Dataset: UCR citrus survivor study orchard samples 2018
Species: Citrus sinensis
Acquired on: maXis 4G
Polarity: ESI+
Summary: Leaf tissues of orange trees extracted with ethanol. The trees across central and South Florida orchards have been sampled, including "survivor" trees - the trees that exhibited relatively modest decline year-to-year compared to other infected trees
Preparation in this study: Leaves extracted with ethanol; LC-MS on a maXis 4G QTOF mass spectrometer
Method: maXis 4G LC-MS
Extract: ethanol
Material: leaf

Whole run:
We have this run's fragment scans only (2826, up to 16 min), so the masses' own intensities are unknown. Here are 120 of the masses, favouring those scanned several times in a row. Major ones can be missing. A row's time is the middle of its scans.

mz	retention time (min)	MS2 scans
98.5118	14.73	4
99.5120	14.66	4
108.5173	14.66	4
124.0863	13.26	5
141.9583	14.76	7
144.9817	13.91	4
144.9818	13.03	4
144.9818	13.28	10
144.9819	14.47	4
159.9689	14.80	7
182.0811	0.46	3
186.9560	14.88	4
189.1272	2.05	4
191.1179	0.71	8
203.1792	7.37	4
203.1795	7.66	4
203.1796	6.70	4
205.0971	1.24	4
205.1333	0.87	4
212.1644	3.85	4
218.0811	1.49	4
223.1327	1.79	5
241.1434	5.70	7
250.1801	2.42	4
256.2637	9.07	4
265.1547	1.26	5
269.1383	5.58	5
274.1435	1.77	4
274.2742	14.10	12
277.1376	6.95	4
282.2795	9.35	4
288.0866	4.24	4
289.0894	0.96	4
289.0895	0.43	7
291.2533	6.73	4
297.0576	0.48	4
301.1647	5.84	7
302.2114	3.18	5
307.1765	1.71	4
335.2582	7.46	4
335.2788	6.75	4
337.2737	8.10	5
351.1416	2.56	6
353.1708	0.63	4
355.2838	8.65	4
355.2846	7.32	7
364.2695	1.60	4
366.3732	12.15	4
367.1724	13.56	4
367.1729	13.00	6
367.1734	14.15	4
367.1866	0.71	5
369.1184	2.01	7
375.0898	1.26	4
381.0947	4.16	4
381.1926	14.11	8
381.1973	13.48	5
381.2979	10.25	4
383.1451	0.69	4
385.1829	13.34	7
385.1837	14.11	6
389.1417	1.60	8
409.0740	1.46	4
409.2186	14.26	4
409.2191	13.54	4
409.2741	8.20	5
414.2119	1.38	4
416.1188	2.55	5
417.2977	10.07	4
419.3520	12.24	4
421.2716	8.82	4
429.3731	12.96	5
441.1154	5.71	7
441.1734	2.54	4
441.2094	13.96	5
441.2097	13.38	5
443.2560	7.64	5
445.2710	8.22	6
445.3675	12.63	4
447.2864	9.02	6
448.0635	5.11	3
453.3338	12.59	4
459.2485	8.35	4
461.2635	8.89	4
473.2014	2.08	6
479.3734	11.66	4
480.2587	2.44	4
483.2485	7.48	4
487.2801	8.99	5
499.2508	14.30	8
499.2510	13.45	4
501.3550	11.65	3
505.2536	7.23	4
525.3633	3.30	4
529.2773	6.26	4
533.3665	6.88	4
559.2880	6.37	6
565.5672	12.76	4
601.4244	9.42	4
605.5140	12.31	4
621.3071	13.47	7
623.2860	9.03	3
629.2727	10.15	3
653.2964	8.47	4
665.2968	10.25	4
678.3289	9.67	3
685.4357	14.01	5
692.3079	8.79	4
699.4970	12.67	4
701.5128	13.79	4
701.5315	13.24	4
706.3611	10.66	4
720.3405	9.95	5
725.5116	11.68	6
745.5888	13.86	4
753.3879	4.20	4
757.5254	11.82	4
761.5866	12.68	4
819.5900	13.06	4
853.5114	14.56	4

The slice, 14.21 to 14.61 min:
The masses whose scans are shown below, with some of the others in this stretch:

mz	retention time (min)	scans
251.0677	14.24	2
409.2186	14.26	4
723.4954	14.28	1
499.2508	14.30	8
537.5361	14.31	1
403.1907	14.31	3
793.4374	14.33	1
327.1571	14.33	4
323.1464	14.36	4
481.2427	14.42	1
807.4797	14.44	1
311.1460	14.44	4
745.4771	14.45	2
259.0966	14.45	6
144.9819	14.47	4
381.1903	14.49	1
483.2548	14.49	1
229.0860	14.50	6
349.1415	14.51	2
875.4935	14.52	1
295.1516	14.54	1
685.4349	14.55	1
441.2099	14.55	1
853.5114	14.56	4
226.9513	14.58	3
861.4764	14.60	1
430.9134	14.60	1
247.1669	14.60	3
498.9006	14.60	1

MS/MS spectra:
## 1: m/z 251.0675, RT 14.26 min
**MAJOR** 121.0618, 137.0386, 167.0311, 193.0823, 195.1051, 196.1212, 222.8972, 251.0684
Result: Composition C14H12NaO3+; not identified further. Another ion of the same compound would help confirm this.

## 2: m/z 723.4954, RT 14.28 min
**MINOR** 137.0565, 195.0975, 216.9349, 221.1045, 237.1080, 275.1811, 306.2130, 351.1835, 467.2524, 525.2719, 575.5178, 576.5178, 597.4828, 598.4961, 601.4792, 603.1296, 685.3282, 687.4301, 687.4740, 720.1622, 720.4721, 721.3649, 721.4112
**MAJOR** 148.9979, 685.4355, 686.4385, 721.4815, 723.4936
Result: Best ion formula, uncertain: C41H72O8P+. This scan alone may not settle the call. Some main peaks are unassigned, so the spectrum may be mixed.

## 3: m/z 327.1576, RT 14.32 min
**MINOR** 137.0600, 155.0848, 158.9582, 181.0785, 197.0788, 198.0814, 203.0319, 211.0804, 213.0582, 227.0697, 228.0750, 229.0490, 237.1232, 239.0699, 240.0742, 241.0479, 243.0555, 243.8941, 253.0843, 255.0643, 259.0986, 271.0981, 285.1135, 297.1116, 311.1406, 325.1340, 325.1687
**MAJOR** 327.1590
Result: Best ion formula, uncertain: C20H23O4+. This scan alone may not settle the call.

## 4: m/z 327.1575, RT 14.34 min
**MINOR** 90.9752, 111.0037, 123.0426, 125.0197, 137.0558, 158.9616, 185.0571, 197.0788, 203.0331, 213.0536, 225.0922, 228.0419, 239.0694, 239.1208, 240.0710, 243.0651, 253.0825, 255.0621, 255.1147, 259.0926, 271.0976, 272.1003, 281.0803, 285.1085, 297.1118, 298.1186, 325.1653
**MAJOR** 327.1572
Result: Best ion formula, uncertain: C18H24NaO4+. This scan alone may not settle the call.

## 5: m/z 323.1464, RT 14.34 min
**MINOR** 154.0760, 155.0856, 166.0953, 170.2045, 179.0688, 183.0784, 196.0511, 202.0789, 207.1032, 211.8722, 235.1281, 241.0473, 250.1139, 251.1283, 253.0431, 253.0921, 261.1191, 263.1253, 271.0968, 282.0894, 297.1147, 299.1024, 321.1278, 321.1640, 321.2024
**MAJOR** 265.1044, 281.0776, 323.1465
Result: Best ion formula, uncertain: C15H24NaO6+. This scan alone may not settle the call.

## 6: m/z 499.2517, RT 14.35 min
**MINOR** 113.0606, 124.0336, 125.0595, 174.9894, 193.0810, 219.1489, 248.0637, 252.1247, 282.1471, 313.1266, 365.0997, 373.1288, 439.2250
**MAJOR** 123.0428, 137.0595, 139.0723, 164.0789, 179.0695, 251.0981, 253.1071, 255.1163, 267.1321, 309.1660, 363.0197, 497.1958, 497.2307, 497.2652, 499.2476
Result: Low-mass fragments fit 137.0595 C8H9O2+, 125.0595 C7H9O2+.

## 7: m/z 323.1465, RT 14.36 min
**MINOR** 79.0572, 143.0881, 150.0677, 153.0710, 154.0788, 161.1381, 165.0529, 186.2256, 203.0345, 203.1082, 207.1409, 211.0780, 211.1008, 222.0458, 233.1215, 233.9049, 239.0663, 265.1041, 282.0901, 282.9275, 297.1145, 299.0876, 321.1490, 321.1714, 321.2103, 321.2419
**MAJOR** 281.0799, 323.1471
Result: Best ion formula, uncertain: C15H24NaO6+. This scan alone may not settle the call.

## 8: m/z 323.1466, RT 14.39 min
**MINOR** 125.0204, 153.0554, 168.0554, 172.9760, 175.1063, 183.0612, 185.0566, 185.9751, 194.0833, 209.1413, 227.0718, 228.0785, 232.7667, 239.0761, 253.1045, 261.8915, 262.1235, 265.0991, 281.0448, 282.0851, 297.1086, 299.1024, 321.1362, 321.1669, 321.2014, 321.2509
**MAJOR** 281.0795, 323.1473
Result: Best ion formula, uncertain: C15H24NaO6+. This scan alone may not settle the call.

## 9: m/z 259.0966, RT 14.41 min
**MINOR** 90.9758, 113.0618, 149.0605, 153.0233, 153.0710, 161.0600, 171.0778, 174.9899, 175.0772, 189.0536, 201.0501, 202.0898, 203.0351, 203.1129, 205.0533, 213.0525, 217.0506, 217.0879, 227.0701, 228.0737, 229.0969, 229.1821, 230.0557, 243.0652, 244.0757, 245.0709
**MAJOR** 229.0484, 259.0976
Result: Losses from the precursor: CH4O to 227.0701, C3H6 to 217.0506.

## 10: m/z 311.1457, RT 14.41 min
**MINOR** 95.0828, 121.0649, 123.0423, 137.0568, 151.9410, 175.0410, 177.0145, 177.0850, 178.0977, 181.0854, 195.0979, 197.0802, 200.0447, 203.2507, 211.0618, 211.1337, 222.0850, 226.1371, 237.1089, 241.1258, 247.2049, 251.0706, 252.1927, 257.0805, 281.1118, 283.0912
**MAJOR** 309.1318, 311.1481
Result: Low-mass fragments fit 121.0649 C8H9O+.

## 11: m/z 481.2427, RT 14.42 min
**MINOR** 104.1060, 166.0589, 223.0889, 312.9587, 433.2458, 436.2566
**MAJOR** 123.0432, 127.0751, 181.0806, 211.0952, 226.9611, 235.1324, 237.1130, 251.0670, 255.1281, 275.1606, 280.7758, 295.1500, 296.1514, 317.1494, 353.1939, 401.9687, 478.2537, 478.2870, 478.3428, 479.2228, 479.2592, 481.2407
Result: Low-mass fragments fit 127.0751 C7H11O2+.

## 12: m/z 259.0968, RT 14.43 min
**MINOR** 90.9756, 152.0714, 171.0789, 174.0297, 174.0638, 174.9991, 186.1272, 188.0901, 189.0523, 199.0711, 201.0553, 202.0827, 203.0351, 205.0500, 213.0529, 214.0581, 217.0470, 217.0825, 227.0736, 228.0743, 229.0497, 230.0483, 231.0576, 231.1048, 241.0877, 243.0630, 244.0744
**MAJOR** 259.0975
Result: Composition C15H15O4+; not identified further. This scan alone may not settle the call.

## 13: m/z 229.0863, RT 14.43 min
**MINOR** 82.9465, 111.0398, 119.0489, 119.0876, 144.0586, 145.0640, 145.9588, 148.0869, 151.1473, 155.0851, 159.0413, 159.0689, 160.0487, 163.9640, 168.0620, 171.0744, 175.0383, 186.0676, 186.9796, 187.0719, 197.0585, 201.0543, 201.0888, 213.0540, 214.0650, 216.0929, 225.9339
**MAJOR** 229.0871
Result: Losses from the precursor: C2H4 to 201.0543, C2H2O3 to 155.0851. Low-mass fragments fit 155.0851 C12H11+, 148.0869 C8H10N3+.

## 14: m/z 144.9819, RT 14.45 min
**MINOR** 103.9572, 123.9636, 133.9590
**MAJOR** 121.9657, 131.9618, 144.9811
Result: Reads as inorganic or metal-containing ion.

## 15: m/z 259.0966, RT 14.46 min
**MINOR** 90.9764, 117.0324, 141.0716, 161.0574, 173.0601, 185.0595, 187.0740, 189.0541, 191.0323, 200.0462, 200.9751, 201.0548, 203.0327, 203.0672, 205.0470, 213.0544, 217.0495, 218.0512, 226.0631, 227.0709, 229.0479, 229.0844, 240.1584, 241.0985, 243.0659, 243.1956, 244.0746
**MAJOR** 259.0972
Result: C15H15O4+; most likely C15H14O4 as [M+H]+. No structure assigned.

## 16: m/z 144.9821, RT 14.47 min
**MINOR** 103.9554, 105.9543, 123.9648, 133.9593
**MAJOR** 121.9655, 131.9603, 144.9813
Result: Reads as inorganic or metal-containing ion.

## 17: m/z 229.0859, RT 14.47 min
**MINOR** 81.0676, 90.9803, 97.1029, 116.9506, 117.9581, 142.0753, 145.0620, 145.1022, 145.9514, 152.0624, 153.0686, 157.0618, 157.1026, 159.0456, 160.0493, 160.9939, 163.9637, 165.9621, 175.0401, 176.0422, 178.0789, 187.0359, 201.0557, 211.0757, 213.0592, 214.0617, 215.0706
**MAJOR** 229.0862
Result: Composition C14H13O3+; not identified further.

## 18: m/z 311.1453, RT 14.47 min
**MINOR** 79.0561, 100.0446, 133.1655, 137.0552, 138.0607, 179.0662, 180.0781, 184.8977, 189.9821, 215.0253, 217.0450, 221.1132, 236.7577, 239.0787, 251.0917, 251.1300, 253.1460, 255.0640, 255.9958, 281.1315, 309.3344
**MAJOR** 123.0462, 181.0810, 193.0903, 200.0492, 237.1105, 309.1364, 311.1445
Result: Best ion formula, uncertain: C14H24NaO6+. This scan alone may not settle the call. Some main peaks are unassigned, so the spectrum may be mixed.

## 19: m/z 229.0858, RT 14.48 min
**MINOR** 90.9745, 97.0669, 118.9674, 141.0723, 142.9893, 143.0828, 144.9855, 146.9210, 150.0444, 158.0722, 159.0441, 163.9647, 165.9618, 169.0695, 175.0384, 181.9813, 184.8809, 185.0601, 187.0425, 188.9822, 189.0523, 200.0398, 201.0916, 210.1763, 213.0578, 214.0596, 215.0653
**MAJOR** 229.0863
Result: Composition C14H13O3+; not identified further.

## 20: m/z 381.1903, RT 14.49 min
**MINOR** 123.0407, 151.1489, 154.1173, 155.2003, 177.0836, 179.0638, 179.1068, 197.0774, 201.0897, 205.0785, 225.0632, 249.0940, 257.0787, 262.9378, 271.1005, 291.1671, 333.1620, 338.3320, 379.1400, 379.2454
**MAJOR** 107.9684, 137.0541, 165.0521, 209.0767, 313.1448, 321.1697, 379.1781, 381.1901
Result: Best ion formula, uncertain: C20H29O7+. This scan alone may not settle the call.

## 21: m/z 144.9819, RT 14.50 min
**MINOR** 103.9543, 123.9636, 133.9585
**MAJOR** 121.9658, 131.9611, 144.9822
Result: Reads as inorganic or metal-containing ion.

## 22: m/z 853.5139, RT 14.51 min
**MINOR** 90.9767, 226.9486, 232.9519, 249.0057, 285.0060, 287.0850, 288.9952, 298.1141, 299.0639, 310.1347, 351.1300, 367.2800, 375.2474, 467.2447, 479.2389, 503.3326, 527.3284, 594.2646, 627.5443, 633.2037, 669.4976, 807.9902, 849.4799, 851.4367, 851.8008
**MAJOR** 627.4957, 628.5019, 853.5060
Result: Unassigned.

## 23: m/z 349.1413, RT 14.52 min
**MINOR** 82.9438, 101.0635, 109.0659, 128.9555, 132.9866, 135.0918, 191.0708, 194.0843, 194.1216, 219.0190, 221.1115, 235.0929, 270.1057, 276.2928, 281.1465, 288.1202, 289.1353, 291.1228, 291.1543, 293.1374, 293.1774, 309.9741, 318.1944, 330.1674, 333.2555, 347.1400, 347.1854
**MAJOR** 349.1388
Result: Best ion formula, uncertain: C20H22NaO4+. Another ion of the same compound would help confirm this.

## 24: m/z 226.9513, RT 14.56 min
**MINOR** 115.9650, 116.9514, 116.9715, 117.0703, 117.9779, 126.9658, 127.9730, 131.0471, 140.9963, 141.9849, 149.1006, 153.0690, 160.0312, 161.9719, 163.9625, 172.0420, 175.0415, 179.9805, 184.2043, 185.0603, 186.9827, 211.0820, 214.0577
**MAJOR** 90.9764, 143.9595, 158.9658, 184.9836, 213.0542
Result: Reads as salt cluster ion. This scan alone may not settle the call.

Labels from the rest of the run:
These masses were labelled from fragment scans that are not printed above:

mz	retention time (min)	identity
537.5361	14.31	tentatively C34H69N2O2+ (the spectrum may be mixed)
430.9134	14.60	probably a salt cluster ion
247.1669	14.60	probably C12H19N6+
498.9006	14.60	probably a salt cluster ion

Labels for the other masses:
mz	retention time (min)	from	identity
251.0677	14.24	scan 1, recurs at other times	probably C14H12NaO3+ (perhaps background, or a peak's tail)
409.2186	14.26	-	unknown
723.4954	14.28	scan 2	tentatively C41H72O8P+ (the spectrum may be mixed)
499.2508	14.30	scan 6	unknown
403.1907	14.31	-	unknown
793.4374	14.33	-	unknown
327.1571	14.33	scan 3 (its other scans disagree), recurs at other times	tentatively C20H23O4+ (perhaps background, or a peak's tail)
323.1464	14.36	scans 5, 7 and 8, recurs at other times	tentatively C15H24NaO6+ (perhaps background, or a peak's tail)
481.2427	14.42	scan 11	unknown
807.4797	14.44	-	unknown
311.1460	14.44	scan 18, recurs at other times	tentatively C14H24NaO6+ (the spectrum may be mixed) (perhaps background, or a peak's tail)
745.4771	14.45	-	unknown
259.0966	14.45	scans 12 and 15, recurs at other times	probably C15H14O4 [M+H]+ (perhaps background, or a peak's tail)
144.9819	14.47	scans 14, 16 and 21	probably an inorganic or metal-containing ion
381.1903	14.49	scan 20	tentatively C20H29O7+
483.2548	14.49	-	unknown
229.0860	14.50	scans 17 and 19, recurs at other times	probably C14H13O3+ (perhaps background, or a peak's tail)
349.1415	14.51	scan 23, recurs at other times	tentatively C20H22NaO4+ (perhaps background, or a peak's tail)
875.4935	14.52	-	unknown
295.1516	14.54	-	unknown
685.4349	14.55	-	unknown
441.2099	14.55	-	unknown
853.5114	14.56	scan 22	unknown
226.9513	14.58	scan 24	probably a salt cluster ion
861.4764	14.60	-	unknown